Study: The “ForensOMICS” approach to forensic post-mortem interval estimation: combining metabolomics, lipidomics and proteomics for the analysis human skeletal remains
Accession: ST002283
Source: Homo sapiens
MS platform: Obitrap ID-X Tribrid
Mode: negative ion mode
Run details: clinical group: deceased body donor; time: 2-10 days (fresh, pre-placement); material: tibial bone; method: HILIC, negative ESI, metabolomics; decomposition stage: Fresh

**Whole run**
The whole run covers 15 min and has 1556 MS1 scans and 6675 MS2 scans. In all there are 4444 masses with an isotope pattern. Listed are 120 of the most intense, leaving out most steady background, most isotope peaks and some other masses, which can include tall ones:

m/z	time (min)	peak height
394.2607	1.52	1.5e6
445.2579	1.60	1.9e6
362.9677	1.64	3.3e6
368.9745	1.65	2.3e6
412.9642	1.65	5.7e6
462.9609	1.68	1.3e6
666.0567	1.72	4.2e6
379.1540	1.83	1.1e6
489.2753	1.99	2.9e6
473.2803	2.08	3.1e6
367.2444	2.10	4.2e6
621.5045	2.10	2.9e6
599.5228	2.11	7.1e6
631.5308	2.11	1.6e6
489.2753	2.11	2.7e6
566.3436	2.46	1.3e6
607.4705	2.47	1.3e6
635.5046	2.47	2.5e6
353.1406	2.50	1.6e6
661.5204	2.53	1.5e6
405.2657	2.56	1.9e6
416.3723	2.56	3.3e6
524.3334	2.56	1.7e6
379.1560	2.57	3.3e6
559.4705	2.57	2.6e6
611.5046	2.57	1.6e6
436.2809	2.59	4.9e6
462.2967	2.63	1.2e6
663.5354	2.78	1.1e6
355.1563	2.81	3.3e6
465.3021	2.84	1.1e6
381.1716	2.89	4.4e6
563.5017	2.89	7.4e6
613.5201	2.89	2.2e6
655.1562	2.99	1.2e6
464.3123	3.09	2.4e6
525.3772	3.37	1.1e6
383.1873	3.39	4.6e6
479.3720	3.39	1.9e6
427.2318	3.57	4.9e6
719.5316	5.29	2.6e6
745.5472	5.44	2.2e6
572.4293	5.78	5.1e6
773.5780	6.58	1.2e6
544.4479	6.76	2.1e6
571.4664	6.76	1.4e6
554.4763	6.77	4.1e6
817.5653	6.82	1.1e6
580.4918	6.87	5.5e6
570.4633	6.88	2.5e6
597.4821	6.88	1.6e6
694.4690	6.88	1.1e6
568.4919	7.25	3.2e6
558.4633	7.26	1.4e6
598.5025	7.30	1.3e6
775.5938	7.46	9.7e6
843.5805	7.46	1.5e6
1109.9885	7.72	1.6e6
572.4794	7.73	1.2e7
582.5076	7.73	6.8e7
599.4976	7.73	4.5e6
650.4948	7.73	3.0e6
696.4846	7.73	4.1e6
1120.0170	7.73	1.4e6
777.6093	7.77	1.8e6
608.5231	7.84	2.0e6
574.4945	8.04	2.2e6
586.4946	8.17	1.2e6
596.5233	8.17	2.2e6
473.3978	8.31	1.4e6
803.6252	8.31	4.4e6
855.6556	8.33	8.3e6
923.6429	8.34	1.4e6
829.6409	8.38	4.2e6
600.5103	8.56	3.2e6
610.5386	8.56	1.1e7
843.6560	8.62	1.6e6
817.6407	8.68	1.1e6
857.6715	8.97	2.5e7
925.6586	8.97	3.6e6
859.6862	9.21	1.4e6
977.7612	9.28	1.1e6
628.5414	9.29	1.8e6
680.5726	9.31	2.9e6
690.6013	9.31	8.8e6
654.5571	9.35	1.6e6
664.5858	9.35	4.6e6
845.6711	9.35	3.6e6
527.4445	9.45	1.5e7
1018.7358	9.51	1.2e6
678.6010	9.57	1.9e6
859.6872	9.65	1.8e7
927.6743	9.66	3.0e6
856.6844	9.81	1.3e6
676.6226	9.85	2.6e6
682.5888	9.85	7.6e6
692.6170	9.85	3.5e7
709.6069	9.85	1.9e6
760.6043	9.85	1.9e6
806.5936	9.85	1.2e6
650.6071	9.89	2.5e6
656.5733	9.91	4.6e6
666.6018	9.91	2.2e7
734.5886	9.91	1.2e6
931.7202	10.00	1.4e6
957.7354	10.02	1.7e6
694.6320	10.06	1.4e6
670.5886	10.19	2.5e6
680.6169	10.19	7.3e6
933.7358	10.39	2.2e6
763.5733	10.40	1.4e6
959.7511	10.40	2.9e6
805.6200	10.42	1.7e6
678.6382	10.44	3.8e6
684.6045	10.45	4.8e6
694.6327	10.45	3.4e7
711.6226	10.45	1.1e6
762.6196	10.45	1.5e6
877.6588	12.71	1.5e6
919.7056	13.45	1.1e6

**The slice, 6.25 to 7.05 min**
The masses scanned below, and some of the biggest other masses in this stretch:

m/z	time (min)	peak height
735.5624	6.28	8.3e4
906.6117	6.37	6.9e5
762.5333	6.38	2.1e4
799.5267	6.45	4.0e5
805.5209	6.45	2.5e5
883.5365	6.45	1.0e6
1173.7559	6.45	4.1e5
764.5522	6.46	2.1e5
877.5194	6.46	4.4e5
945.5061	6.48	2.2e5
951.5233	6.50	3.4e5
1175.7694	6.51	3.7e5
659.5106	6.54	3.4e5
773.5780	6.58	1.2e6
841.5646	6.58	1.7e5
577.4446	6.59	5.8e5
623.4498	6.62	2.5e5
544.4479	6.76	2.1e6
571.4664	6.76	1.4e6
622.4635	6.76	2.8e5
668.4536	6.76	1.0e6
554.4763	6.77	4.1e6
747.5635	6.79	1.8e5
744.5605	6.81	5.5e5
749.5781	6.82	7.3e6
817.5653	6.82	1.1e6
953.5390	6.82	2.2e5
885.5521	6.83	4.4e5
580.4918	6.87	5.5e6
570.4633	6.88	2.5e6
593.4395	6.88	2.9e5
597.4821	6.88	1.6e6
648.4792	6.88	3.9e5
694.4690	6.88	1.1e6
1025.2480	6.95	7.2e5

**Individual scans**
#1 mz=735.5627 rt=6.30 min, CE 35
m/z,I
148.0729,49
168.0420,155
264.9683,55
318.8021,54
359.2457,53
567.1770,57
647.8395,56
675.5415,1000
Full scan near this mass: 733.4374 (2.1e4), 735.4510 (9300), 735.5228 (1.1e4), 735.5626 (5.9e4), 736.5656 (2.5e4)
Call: Level 3: SM 33:0;O2 | C38H79N2O6P | [M+HCOO]-. Sum composition; the individual chains are not resolved.
Peak assignments: 675.5415 = C37H76N2O6P- loss of C2H4O2 | 168.0420 = C4H11NO4P-

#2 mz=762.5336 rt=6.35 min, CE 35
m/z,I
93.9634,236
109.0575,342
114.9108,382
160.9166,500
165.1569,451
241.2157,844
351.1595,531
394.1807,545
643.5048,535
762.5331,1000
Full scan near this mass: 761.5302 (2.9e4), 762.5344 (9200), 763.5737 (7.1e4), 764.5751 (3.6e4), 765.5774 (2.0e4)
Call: Ion formula probably C41H78O10P-. The selected precursor is its M+1 isotope peak.

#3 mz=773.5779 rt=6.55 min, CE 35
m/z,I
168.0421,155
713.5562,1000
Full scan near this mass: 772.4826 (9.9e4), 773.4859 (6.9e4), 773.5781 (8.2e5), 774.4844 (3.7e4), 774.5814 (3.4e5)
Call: Lipid: SM 36:2;O2 (C41H81N2O6P, [M+HCOO]-).
Peak assignments: 713.5562 = C40H78N2O6P- loss of C2H4O2 | 168.0421 = C4H11NO4P-

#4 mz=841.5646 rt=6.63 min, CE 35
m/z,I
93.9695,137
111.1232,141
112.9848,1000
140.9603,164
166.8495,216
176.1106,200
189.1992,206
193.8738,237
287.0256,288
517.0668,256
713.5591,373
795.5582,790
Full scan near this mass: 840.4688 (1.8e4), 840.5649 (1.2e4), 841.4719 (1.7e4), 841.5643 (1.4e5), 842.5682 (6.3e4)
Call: Comes out with scan 3, and together they fit one molecule, C41H81N2O6P, as [M+HCOO]- there and [M+HCOO+HCOONa]- here. The ion is then C43H83N2NaO10P-.
Peak assignments: 795.5582 = C42H81N2NaO8P- loss of CH2O2 | 140.9603 = CH2O6P- | 112.9848 = C2H2NaO4-

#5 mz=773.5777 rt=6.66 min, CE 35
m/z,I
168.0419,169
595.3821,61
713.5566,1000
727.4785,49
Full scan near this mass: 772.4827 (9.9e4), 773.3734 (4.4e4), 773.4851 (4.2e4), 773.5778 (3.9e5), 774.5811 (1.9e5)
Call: sphingomyelin; SM 36:2;O2; C41H81N2O6P; [M+HCOO]-.
Peak assignments: 713.5566 = C40H78N2O6P- loss of C2H4O2 | 168.0419 = C4H11NO4P-

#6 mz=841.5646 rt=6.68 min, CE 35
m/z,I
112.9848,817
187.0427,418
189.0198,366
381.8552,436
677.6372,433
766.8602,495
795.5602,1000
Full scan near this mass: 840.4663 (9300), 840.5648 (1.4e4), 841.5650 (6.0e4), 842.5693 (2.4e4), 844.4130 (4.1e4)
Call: Elutes with scan 3, and together they fit one molecule, C41H81N2O6P, as [M+HCOO]- there and [M+HCOO+HCOONa]- here. That would make the ion C43H83N2NaO10P-.
Peak assignments: 795.5602 = C42H81N2NaO8P- loss of CH2O2 | 112.9848 = C2H2NaO4-

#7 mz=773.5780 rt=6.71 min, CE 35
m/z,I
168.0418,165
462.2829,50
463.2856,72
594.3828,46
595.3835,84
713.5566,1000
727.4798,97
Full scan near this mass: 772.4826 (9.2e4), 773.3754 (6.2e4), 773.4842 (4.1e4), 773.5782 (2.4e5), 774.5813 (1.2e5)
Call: SM 36:2;O2, C41H81N2O6P, [M+HCOO]-; sphingomyelin by its class-specific fragments. Only the total of carbons and double bonds is known.
Peak assignments: 713.5566 = C40H78N2O6P- loss of C2H4O2 | 463.2856 = C23H44O7P- | 168.0418 = C4H11NO4P-

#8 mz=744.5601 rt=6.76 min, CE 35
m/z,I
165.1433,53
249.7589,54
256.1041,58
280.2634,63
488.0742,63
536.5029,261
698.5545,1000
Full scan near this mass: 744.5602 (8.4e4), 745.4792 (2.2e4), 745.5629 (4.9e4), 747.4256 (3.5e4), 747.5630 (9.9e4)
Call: Ion formula C41H78NO10-; adduct and structure open.
Peak assignments: 698.5545 = C40H76NO8- loss of CH2O2 | 536.5029 = C34H66NO3- | 280.2634 = C18H34NO- | 256.1041 = C8H18NO8-

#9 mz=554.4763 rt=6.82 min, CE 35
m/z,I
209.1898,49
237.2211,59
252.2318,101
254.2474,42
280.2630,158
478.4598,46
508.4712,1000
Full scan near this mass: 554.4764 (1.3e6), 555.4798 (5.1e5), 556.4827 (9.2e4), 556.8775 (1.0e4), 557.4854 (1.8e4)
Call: Ion formula C33H64NO5-; adduct and structure open. Class: Sphingolipids.
Peak assignments: 508.4712 = C32H62NO3- loss of CH2O2 | 478.4598 = C31H60NO2- loss of C2H4O3 | 280.2630 = C18H34NO- | 254.2474 = C16H32NO- | 252.2318 = C16H30NO- | 237.2211 = C16H29O- | 209.1898 = C14H25O-

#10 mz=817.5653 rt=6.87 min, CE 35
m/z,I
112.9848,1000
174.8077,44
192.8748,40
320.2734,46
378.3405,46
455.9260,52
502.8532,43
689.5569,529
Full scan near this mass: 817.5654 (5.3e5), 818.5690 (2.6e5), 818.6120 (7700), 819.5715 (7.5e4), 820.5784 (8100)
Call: Ion formula C41H83N2NaO10P-; adduct and structure open. Another ion of the same compound would help confirm this.
Peak assignments: 112.9848 = C2H2NaO4-

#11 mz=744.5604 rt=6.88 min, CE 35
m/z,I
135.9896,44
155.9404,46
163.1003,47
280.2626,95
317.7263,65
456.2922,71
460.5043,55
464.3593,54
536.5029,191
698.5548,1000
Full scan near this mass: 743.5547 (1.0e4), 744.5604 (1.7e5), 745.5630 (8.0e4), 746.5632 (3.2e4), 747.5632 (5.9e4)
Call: Ion formula C41H78NO10-; adduct and structure open.
Peak assignments: 698.5548 = C40H76NO8- loss of CH2O2 | 536.5029 = C34H66NO3- | 464.3593 = C24H50NO7- | 280.2626 = C18H34NO- | 135.9896 = C2H2NO6-

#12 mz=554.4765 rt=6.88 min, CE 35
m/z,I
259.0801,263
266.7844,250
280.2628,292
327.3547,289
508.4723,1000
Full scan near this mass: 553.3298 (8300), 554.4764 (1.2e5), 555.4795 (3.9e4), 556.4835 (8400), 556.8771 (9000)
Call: Ion formula C33H64NO5-; adduct and structure open. Class: Sphingolipids.
Peak assignments: 508.4723 = C32H62NO3- loss of CH2O2 | 280.2628 = C18H34NO-

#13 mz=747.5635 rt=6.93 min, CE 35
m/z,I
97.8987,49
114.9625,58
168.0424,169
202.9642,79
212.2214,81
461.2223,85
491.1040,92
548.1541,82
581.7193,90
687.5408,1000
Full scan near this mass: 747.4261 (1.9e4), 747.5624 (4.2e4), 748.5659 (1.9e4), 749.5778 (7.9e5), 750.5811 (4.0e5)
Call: Fragments are those of a sphingomyelin. Mass fits SM 34:1;O2, C39H79N2O6P, as [M+HCOO]-. Sum composition; the individual chains are not resolved.
Peak assignments: 687.5408 = C38H76N2O6P- loss of C2H4O2 | 168.0424 = C4H11NO4P-

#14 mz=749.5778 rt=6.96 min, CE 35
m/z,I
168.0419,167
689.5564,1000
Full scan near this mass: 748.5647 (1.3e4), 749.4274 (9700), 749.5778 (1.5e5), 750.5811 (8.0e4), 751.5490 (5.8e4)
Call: SM 34:0;O2, C39H81N2O6P, [M+HCOO]-; sphingomyelin by its class-specific fragments.
Peak assignments: 689.5564 = C38H78N2O6P- loss of C2H4O2 | 168.0419 = C4H11NO4P-

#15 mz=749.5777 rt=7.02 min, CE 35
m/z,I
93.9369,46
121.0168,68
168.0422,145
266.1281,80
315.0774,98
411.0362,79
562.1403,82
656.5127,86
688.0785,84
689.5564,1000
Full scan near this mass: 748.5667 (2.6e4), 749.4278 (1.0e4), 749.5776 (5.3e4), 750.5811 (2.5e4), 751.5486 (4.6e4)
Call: sphingomyelin; SM 34:0;O2; C39H81N2O6P; [M+HCOO]-.
Peak assignments: 689.5564 = C38H78N2O6P- loss of C2H4O2 | 168.0422 = C4H11NO4P-

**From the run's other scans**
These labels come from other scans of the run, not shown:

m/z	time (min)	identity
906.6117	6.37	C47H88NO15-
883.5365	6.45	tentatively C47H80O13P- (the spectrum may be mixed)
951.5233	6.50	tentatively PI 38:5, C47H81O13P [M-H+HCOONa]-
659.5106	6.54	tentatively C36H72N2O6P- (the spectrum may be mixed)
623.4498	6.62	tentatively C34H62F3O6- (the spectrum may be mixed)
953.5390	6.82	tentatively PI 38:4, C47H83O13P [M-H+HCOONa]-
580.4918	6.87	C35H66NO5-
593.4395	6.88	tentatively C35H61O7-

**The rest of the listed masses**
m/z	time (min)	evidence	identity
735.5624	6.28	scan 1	SM 33:0;O2, C38H79N2O6P [M+HCOO]-
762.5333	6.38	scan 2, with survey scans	probably an isotope peak of 761.5295
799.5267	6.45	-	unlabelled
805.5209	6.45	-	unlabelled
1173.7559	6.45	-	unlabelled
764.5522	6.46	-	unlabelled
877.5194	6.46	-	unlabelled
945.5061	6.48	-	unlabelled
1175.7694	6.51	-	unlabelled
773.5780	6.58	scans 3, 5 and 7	SM 36:2;O2, C41H81N2O6P [M+HCOO]-
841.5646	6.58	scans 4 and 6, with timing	probably [M+HCOO+HCOONa]- of the molecule that gives 773.5780 (SM 36:2;O2)
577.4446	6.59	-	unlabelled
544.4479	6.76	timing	probably [M+Cl]- of the molecule that gives 554.4763 (C32H63NO3)
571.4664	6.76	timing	probably [M+NO3]- of the molecule that gives 554.4763 (C32H63NO3)
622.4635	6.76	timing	probably [M+HCOO+HCOONa]- of the molecule that gives 554.4763 (C32H63NO3)
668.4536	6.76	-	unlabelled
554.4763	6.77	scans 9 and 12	C33H64NO5-, which with 544.4479, 571.4664 and 622.4635 fits [M+HCOO]- of C32H63NO3
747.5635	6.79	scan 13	SM 34:1;O2, C39H79N2O6P [M+HCOO]-
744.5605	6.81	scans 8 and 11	C41H78NO10-
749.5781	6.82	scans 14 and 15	SM 34:0;O2, C39H81N2O6P [M+HCOO]-
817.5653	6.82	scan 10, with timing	probably [M+HCOO+HCOONa]- of the molecule that gives 749.5781 (SM 34:0;O2)
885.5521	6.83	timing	probably [M-H]- of the molecule that gives 953.5390 (tentatively PI 38:4)
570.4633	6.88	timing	probably [M+Cl]- of the molecule that gives 580.4918 (C34H65NO3)
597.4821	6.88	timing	probably [M+NO3]- of the molecule that gives 580.4918 (C34H65NO3)
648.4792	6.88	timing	probably [M+HCOO+HCOONa]- of the molecule that gives 580.4918 (C34H65NO3)
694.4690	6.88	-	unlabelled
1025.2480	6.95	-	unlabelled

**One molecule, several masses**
- At 6.58 min, 2 masses probably come from one molecule, SM 36:2;O2 (C41H81N2O6P): 773.5780 [M+HCOO]- and 841.5646 [M+HCOO+HCOONa]-.
- At 6.77 min, 4 masses probably come from one molecule, C32H63NO3: 554.4763 [M+HCOO]-, 544.4479 [M+Cl]-, 571.4664 [M+NO3]- and 622.4635 [M+HCOO+HCOONa]-.
- At 6.82 min, 2 masses probably come from one molecule, SM 34:0;O2 (C39H81N2O6P): 749.5781 [M+HCOO]- and 817.5653 [M+HCOO+HCOONa]-.
- At 6.82 min, 2 masses probably come from one molecule, tentatively PI 38:4 (C47H83O13P): 953.5390 [M-H+HCOONa]- and 885.5521 [M-H]-.
- At 6.87 min, 4 masses probably come from one molecule, C34H65NO3: 580.4918 [M+HCOO]-, 570.4633 [M+Cl]-, 597.4821 [M+NO3]- and 648.4792 [M+HCOO+HCOONa]-.